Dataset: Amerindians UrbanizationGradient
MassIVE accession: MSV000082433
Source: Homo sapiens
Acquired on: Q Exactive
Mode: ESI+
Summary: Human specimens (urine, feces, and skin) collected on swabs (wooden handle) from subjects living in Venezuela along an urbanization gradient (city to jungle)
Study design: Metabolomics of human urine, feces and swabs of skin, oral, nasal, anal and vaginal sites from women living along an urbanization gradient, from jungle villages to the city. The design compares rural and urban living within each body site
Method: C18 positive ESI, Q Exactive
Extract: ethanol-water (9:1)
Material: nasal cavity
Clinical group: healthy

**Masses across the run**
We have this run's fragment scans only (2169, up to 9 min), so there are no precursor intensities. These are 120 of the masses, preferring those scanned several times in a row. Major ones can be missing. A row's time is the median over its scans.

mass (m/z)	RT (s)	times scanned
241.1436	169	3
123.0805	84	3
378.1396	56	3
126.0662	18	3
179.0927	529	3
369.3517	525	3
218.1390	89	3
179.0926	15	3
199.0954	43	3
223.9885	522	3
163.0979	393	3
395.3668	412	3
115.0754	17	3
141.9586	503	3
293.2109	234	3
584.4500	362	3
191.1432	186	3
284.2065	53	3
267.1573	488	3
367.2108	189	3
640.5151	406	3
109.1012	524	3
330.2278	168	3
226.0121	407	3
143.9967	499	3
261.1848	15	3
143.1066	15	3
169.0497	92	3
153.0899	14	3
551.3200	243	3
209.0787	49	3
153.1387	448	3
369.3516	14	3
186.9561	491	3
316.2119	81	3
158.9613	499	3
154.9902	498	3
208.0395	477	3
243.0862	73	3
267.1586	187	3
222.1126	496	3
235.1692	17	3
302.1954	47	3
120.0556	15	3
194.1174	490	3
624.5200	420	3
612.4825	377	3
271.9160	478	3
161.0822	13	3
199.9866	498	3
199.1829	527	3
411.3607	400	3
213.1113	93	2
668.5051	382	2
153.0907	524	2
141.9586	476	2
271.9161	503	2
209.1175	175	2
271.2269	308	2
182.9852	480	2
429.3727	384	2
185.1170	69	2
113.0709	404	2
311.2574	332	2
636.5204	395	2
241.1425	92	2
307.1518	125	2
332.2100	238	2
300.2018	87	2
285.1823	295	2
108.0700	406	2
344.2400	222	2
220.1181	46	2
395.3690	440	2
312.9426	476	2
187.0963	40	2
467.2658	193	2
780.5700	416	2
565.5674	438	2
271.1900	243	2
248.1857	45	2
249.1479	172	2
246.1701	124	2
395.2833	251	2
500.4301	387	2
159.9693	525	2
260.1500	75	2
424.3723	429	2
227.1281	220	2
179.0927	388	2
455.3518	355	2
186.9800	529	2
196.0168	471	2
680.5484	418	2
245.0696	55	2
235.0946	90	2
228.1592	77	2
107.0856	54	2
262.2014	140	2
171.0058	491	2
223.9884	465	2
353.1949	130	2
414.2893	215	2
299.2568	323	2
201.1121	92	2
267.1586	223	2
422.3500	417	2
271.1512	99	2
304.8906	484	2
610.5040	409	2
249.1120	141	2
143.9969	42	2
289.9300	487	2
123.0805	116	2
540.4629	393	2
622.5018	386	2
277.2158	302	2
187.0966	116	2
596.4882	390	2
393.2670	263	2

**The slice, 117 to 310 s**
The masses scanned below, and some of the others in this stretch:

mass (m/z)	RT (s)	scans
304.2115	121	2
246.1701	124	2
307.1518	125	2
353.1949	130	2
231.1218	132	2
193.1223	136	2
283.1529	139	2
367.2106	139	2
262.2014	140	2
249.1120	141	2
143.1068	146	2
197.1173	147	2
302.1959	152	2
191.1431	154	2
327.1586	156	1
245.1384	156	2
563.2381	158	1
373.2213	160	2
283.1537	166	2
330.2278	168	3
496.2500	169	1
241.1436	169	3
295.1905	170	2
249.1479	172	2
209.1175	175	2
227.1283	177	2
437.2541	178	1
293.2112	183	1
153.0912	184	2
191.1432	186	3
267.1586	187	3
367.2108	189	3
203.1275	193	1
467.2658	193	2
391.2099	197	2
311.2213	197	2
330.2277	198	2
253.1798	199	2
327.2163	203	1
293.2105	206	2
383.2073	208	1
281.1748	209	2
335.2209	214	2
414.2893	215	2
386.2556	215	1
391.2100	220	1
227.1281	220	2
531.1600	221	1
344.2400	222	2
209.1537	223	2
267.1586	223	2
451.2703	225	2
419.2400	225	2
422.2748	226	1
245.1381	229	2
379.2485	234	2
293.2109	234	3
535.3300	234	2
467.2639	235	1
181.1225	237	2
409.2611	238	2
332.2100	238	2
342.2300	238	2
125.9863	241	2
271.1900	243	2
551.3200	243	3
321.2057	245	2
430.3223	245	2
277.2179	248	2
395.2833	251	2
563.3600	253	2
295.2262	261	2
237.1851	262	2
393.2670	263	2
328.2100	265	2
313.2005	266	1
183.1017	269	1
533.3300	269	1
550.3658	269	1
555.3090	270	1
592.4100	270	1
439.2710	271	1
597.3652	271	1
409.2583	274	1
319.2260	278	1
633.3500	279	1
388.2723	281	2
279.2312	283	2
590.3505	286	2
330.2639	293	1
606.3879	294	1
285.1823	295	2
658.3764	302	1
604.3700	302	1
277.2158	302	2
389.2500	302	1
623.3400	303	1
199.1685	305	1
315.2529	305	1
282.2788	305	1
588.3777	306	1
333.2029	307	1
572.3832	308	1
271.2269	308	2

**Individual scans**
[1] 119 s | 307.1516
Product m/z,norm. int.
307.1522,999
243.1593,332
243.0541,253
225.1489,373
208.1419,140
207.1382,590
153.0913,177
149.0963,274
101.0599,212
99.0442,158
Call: C15H24NaO5+; most likely C15H24O5 as [M+Na]+. No structure assigned. Confidence 0.81.
Peak formulas, by exact mass:
- 307.1522: precursor
- 243.1593: C13H23O4+
- 225.1489: C13H21O3+
- 207.1382: C13H19O2+
- 153.0913: C9H13O2+
- 149.0963: C10H13O+
- 101.0599: C5H9O2+
- 99.0442: C5H7O2+

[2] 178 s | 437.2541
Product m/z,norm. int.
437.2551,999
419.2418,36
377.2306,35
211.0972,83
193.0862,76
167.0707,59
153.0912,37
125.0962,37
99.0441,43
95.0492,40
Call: Losses from the precursor: H2O to 419.2418.

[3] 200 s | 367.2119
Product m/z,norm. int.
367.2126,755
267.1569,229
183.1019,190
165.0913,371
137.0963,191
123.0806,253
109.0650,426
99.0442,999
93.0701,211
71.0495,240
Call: Ion formula probably C20H31O6+. Confidence 0.67.
Peak formulas, by exact mass:
- 367.2126: precursor
- 183.1019: C10H15O3+
- 165.0913: C10H13O2+
- 137.0963: C9H13O+
- 109.0650: C7H9O+
- 99.0442: C5H7O2+
- 93.0701: C7H9+
- 71.0495: C4H7O+

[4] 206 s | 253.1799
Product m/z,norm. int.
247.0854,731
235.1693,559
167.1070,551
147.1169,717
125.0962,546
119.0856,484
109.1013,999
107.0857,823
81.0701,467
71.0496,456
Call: C15H25O3+; most likely C15H24O3 as [M+H]+. No structure assigned. Confidence 0.79.
Peak formulas, by exact mass:
- 235.1693: C15H23O2+
- 167.1070: C10H15O2+
- 147.1169: C11H15+
- 119.0856: C9H11+
- 109.1013: C8H13+
- 107.0857: C8H11+
- 81.0701: C6H9+
- 71.0496: C4H7O+

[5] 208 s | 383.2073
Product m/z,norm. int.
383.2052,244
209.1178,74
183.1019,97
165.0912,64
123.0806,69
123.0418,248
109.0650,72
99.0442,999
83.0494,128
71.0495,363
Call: Ion formula probably C20H31O7+. Another ion of the same compound would help confirm this. Confidence 0.53.
Peak formulas, by exact mass:
- 383.2052: precursor
- 209.1178: C12H17O3+
- 183.1019: C10H15O3+
- 165.0912: C10H13O2+
- 109.0650: C7H9O+
- 99.0442: C5H7O2+
- 83.0494: C5H7O+
- 71.0495: C4H7O+

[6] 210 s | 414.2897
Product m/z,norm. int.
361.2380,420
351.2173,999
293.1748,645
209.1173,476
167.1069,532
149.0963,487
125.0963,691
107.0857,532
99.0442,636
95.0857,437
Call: By mass alone: 107.0857 C8H11+, 95.0857 C7H11+.

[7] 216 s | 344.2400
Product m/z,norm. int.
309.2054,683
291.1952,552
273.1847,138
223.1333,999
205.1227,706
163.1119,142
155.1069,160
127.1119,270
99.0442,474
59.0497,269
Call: By mass alone: 59.0497 C3H7O+.

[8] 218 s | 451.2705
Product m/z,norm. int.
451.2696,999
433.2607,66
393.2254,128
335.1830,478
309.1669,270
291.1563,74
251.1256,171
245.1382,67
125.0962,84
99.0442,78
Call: Ion formula probably C25H39O7+. A better scan would help confirm this.

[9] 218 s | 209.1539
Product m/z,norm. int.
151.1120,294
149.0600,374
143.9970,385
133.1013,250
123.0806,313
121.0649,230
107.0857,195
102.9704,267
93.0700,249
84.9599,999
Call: C13H21O2+; most likely C13H20O2 as [M+H]+. No structure assigned. Confidence 0.79.
Peak formulas, by exact mass:
- 151.1120: C10H15O+
- 121.0649: C8H9O+
- 107.0857: C8H11+
- 93.0700: C7H9+

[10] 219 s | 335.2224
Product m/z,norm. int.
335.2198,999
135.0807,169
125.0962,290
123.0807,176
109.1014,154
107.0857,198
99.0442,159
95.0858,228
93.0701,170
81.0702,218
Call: Ion formula probably C18H32NaO4+. Confidence 0.56.
Peak formulas, by exact mass:
- 335.2198: precursor
- 135.0807: C9H11O+
- 109.1014: C8H13+
- 107.0857: C8H11+
- 99.0442: C5H7O2+
- 95.0858: C7H11+
- 93.0701: C7H9+
- 81.0702: C6H9+

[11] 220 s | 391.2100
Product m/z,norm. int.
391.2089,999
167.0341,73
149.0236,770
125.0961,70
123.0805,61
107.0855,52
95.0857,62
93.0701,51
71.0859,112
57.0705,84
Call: Ion formula probably C20H32NaO6+. Confidence 0.67.
Peak formulas, by exact mass:
- 391.2089: precursor
- 167.0341: C8H7O4+
- 149.0236: C8H5O3+
- 107.0855: C8H11+
- 95.0857: C7H11+
- 93.0701: C7H9+
- 71.0859: C5H11+
- 57.0705: C4H9+

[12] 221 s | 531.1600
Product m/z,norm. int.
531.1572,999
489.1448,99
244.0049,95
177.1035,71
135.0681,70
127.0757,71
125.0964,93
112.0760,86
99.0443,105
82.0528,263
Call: Unassigned.

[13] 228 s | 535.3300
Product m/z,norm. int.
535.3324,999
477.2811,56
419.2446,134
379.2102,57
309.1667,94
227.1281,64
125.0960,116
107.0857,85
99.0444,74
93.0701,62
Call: By mass alone: 107.0857 C8H11+, 93.0701 C7H9+.

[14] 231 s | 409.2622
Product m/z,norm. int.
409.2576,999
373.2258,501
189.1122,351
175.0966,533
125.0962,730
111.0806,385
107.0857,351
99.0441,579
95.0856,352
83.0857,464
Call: Ion formula probably C19H38NO8+. The selected precursor is its M+1 isotope peak. Confidence 0.63.

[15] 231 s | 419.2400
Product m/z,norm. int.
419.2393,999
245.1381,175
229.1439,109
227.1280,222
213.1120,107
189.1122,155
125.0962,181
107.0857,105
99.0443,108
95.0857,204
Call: By mass alone: 107.0857 C8H11+, 95.0857 C7H11+. Tentative formulas, best first: C24H35O6+, score 0.15; C19H35N2O8+, score 0.11.

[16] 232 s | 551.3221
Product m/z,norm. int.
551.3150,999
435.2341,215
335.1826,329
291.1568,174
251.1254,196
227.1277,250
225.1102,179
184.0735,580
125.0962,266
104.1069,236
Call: By mass alone: 104.1069 C5H14NO+.

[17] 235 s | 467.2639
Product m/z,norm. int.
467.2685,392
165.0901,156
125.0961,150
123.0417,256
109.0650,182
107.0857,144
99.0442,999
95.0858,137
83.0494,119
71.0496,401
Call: Ion formula probably C25H39O8+. Another ion of the same compound would help confirm this. Confidence 0.76.
Peak formulas, by exact mass:
- 467.2685: precursor
- 165.0901: C10H13O2+
- 109.0650: C7H9O+
- 107.0857: C8H11+
- 99.0442: C5H7O2+
- 95.0858: C7H11+
- 83.0494: C5H7O+
- 71.0496: C4H7O+

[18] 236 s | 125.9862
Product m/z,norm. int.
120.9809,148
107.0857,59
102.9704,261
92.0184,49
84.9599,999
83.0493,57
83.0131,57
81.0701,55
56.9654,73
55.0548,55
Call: Likely calcium adduct ion: CaC3H4NO2+. Confidence 0.65.

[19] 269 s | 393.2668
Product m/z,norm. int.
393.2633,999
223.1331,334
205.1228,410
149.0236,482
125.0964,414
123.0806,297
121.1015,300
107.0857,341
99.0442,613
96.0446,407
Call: Ion formula probably C23H37O5+. Confidence 0.72.
Peak formulas, by exact mass:
- 393.2633: precursor
- 223.1331: C13H19O3+
- 205.1228: C13H17O2+
- 149.0236: C8H5O3+
- 107.0857: C8H11+
- 99.0442: C5H7O2+

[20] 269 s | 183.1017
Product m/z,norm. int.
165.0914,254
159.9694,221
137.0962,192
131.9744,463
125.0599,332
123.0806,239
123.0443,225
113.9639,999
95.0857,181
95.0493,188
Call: C10H15O3+; most likely C10H14O3 as [M+H]+. No structure assigned. Confidence 0.81.
Peak formulas, by exact mass:
- 165.0914: C10H13O2+
- 137.0962: C9H13O+
- 125.0599: C7H9O2+
- 123.0443: C7H7O2+
- 95.0857: C7H11+
- 95.0493: C6H7O+

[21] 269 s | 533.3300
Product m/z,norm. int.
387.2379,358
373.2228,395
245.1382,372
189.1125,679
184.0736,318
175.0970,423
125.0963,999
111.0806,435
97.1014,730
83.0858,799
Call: By mass alone: 97.1014 C7H13+, 83.0858 C6H11+.

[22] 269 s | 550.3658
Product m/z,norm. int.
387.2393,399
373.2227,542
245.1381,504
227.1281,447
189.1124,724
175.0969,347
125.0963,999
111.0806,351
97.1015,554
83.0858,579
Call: By mass alone: 97.1015 C7H13+, 83.0858 C6H11+. Tentative formulas, best first: C31H53NO5P+, score 0.11.

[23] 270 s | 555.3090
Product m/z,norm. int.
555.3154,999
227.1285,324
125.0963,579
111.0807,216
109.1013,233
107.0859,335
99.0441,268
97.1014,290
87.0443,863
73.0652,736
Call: By mass alone: 109.1013 C8H13+, 107.0859 C8H11+, 97.1014 C7H13+, 87.0443 C4H7O2+. Tentative formulas, best first: C36H43O5+, score 0.14.

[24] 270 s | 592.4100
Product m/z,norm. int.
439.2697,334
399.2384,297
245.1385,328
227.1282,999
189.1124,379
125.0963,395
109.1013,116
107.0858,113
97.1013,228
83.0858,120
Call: By mass alone: 109.1013 C8H13+, 107.0858 C8H11+, 97.1013 C7H13+, 83.0858 C6H11+.

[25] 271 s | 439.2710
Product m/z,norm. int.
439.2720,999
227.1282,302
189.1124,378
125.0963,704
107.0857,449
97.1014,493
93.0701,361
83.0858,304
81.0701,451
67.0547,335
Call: Ion formula probably C24H39O7+. Confidence 0.74.
Peak formulas, by exact mass:
- 439.2720: precursor
- 227.1282: C12H19O4+
- 189.1124: C9H17O4+
- 107.0857: C8H11+
- 97.1014: C7H13+
- 93.0701: C7H9+
- 83.0858: C6H11+
- 81.0701: C6H9+
- 67.0547: C5H7+

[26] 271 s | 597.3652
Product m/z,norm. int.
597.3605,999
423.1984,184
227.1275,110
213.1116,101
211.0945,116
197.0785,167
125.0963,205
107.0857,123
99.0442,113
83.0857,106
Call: Tentatively Stercobilinogen, CCC1C(=O)NC(Cc2[nH]c(Cc3[nH]c(CC4NC(=O)C(C)C4CC)c(C)c3CCC(=O)O)c(CCC(=O)O)c2C)C1C (C33H48N4O6, [M+H]+). A better scan would help confirm this. Confidence 0.65.
Chance of each structure for C33H48N4O6 [M+H]+:
- Stercobilinogen, CCC1C(=O)NC(Cc2[nH]c(Cc3[nH]c(CC4NC(=O)C(C)C4CC)c(C)c3CCC(=O)O)c(CCC(=O)O)c2C)C1C 65%
- other 35%
Peak formulas, by exact mass:
- 597.3605: precursor
- 227.1275: C12H19O4+
- 213.1116: C11H17O4+
- 211.0945: C9H13N3O3+•
- 197.0785: C5H13N2O6+
- 107.0857: C8H11+
- 99.0442: C5H7O2+
- 83.0857: C6H11+

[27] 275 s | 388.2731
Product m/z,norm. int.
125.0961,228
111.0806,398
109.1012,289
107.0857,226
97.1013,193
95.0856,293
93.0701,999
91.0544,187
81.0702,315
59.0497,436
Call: C20H38NO6+; most likely C20H34O6 as [M+NH4]+. No structure assigned. Confidence 0.83.
Peak formulas, by exact mass:
- 111.0806: C7H11O+
- 109.1012: C8H13+
- 107.0857: C8H11+
- 97.1013: C7H13+
- 95.0856: C7H11+
- 93.0701: C7H9+
- 91.0544: C7H7+
- 81.0702: C6H9+
- 59.0497: C3H7O+

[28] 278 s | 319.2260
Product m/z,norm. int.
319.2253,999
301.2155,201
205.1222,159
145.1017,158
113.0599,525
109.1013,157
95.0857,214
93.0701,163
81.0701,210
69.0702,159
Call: The ion is C20H31O3+. A better scan would help confirm this. Confidence 0.97.
Peak formulas, by exact mass:
- 319.2253: precursor
- 301.2155: C20H29O2+
- 205.1222: C13H17O2+
- 145.1017: C11H13+
- 113.0599: C6H9O2+
- 109.1013: C8H13+
- 95.0857: C7H11+
- 93.0701: C7H9+
- 81.0701: C6H9+
- 69.0702: C5H9+

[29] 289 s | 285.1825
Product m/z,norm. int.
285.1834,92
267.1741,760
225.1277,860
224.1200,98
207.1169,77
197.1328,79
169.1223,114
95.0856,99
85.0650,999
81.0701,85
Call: Ion formula probably C19H25O2+. Confidence 0.79.
Peak formulas, by exact mass:
- 285.1834: precursor
- 267.1741: C19H23O+
- 225.1277: C16H17O+
- 207.1169: C16H15+
- 197.1328: C15H17+
- 169.1223: C10H17O2+
- 95.0856: C7H11+
- 85.0650: C5H9O+
- 81.0701: C6H9+

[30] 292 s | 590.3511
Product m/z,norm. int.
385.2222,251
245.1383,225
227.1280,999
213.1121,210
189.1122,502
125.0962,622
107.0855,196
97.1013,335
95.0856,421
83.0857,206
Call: By mass alone: 107.0855 C8H11+, 97.1013 C7H13+, 95.0856 C7H11+, 83.0857 C6H11+. Tentative formulas, best first: C29H52NO11+, score 0.12.

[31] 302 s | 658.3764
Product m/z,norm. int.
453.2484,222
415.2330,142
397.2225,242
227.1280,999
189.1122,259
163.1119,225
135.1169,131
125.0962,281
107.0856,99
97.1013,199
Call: By mass alone: 135.1169 C10H15+, 107.0856 C8H11+, 97.1013 C7H13+. Tentative formulas, best first: C33H56NO12+, score 0.10.

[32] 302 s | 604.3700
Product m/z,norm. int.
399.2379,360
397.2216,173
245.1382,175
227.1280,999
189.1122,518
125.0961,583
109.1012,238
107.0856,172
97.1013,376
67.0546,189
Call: Ion formula probably C30H54NO11+.
Peak formulas, by exact mass:
- 399.2379: C21H35O7+
- 397.2216: C21H33O7+
- 245.1382: C12H21O5+
- 227.1280: C12H19O4+
- 189.1122: C9H17O4+
- 109.1012: C8H13+
- 107.0856: C8H11+
- 97.1013: C7H13+
- 67.0546: C5H7+

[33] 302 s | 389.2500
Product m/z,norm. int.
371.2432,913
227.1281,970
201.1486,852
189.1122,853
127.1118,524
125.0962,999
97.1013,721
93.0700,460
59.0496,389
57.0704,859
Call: Ion formula probably C20H37O7+.
Peak formulas, by exact mass:
- 371.2432: C20H35O6+
- 227.1281: C12H19O4+
- 201.1486: C11H21O3+
- 189.1122: C9H17O4+
- 127.1118: C8H15O+
- 97.1013: C7H13+
- 93.0700: C7H9+
- 59.0496: C3H7O+
- 57.0704: C4H9+

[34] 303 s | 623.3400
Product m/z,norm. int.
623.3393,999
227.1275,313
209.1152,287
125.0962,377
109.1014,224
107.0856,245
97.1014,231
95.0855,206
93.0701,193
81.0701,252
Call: By mass alone: 109.1014 C8H13+, 107.0856 C8H11+, 97.1014 C7H13+, 95.0855 C7H11+, 93.0701 C7H9+, 81.0701 C6H9+. Tentative formulas, best first: C31H52NaO11+, score 0.11.

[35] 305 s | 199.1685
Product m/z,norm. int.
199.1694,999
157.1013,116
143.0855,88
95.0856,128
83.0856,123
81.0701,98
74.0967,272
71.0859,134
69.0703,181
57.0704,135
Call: C12H23O2+; most likely C12H22O2 as [M+H]+. No structure assigned. Confidence 0.74.
Peak formulas, by exact mass:
- 199.1694: precursor
- 95.0856: C7H11+
- 83.0856: C6H11+
- 81.0701: C6H9+
- 71.0859: C5H11+
- 69.0703: C5H9+
- 57.0704: C4H9+

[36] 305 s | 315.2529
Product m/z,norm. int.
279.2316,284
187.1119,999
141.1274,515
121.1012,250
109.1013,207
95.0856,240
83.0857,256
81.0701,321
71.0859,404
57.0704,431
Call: C18H35O4+; most likely C18H34O4 as [M+H]+. No structure assigned. Confidence 0.97.
Peak formulas, by exact mass:
- 279.2316: C18H31O2+
- 141.1274: C9H17O+
- 109.1013: C8H13+
- 95.0856: C7H11+
- 83.0857: C6H11+
- 81.0701: C6H9+
- 71.0859: C5H11+
- 57.0704: C4H9+

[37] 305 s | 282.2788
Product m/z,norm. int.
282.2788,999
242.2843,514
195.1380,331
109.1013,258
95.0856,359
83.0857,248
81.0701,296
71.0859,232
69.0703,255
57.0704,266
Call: Ion formula probably C18H36NO+. Confidence 0.81.
Peak formulas, by exact mass:
- 282.2788: precursor
- 109.1013: C8H13+
- 95.0856: C7H11+
- 83.0857: C6H11+
- 81.0701: C6H9+
- 71.0859: C5H11+
- 69.0703: C5H9+
- 57.0704: C4H9+

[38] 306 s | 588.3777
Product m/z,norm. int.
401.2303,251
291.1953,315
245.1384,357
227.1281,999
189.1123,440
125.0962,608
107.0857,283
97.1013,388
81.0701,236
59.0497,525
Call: C30H54NO10+; most likely C30H50O10 as [M+NH4]+. No structure assigned. A better scan would help confirm this. Confidence 0.71.
Peak formulas, by exact mass:
- 291.1953: C18H27O3+
- 245.1384: C12H21O5+
- 227.1281: C12H19O4+
- 189.1123: C9H17O4+
- 107.0857: C8H11+
- 97.1013: C7H13+
- 81.0701: C6H9+
- 59.0497: C3H7O+

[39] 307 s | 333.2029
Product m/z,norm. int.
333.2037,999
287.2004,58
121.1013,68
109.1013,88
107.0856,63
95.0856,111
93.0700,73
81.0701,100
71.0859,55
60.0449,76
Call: C18H30NaO4+; most likely C18H30O4 as [M+Na]+. No structure assigned. A better scan would help confirm this. Confidence 0.71.
Peak formulas, by exact mass:
- 333.2037: precursor
- 287.2004: C17H28NaO2+
- 109.1013: C8H13+
- 107.0856: C8H11+
- 95.0856: C7H11+
- 93.0700: C7H9+
- 81.0701: C6H9+
- 71.0859: C5H11+

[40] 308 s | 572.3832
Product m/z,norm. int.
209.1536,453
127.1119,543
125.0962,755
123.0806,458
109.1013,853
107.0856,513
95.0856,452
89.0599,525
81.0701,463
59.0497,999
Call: Ion formula probably C30H54NO9+. A better scan would help confirm this. Confidence 0.59.
Peak formulas, by exact mass:
- 209.1536: C13H21O2+
- 127.1119: C8H15O+
- 109.1013: C8H13+
- 107.0856: C8H11+
- 95.0856: C7H11+
- 89.0599: C4H9O2+
- 81.0701: C6H9+
- 59.0497: C3H7O+

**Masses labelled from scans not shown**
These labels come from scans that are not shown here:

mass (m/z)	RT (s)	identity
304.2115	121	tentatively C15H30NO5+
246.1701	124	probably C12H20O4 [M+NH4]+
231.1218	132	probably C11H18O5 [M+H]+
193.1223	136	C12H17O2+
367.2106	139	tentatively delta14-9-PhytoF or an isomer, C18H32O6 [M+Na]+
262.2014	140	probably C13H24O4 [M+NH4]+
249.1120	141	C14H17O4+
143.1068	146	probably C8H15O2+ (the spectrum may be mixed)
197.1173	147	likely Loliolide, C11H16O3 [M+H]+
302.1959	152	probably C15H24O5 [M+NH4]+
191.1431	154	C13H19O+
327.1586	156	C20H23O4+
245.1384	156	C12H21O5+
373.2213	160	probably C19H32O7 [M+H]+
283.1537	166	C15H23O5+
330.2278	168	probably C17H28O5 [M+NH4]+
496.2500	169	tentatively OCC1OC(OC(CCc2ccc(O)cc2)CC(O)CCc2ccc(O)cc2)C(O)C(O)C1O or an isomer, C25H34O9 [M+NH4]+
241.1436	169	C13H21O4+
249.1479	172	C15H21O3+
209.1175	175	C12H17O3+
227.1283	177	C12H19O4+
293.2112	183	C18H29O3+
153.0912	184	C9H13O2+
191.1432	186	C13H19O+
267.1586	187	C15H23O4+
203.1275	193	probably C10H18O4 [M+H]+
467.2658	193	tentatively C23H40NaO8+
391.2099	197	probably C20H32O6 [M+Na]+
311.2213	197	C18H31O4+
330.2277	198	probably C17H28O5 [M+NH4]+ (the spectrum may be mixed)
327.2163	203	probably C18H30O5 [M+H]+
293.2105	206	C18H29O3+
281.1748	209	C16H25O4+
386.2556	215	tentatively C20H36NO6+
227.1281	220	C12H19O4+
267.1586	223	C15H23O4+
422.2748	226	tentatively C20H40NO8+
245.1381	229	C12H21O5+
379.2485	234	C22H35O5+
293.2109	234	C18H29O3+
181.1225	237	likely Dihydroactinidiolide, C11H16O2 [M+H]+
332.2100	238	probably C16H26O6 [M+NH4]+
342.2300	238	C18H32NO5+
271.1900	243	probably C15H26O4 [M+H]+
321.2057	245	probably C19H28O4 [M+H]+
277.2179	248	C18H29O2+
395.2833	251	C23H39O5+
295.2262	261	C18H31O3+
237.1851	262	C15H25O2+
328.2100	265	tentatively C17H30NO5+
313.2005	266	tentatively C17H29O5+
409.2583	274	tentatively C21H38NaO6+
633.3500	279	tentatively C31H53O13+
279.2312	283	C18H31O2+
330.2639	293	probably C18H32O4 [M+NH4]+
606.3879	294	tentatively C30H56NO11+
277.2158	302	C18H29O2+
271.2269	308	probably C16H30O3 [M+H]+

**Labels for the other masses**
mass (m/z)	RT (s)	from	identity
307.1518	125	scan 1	probably C15H24O5 [M+Na]+
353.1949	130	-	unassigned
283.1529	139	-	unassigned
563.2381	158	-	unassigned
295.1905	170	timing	probably [M+H-H2O]+ of the molecule that gives 330.2278 (C17H28O5)
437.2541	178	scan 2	unassigned
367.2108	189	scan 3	tentatively C20H31O6+
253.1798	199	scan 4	probably C15H24O3 [M+H]+
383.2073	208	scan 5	tentatively C20H31O7+
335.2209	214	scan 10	tentatively C18H32NaO4+
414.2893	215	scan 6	unassigned
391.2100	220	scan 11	tentatively C20H32NaO6+
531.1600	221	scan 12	unassigned
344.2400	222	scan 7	unassigned
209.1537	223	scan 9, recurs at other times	probably C13H20O2 [M+H]+ (perhaps background, or a peak's tail)
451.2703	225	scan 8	tentatively C25H39O7+
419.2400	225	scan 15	unassigned
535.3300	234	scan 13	unassigned
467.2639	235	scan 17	tentatively C25H39O8+
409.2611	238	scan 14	perhaps an isotope peak of C19H38NO8+
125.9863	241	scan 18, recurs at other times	probably a calcium adduct ion (perhaps background, or a peak's tail)
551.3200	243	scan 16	unassigned
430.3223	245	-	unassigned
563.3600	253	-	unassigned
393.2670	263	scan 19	tentatively C23H37O5+
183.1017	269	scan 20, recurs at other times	probably C10H14O3 [M+H]+ (perhaps background, or a peak's tail)
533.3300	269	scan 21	unassigned
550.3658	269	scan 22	unassigned
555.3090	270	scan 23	unassigned
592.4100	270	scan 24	unassigned
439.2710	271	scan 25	tentatively C24H39O7+
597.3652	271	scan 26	tentatively Stercobilinogen, C33H48N4O6 [M+H]+
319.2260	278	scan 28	probably C20H31O3+
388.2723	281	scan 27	probably C20H34O6 [M+NH4]+
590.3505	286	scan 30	unassigned
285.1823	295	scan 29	tentatively C19H25O2+
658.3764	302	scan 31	unassigned
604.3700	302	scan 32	tentatively C30H54NO11+
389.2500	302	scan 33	tentatively C20H37O7+
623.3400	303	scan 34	unassigned
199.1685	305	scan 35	probably C12H22O2 [M+H]+
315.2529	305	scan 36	probably C18H34O4 [M+H]+
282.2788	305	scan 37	tentatively C18H36NO+
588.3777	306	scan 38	probably C30H50O10 [M+NH4]+
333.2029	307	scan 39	probably C18H30O4 [M+Na]+
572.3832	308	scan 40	tentatively C30H54NO9+

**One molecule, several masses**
- At 168 s, 2 masses probably come from one molecule, C17H28O5: 330.2278 [M+NH4]+ and 295.1905 [M+H-H2O]+.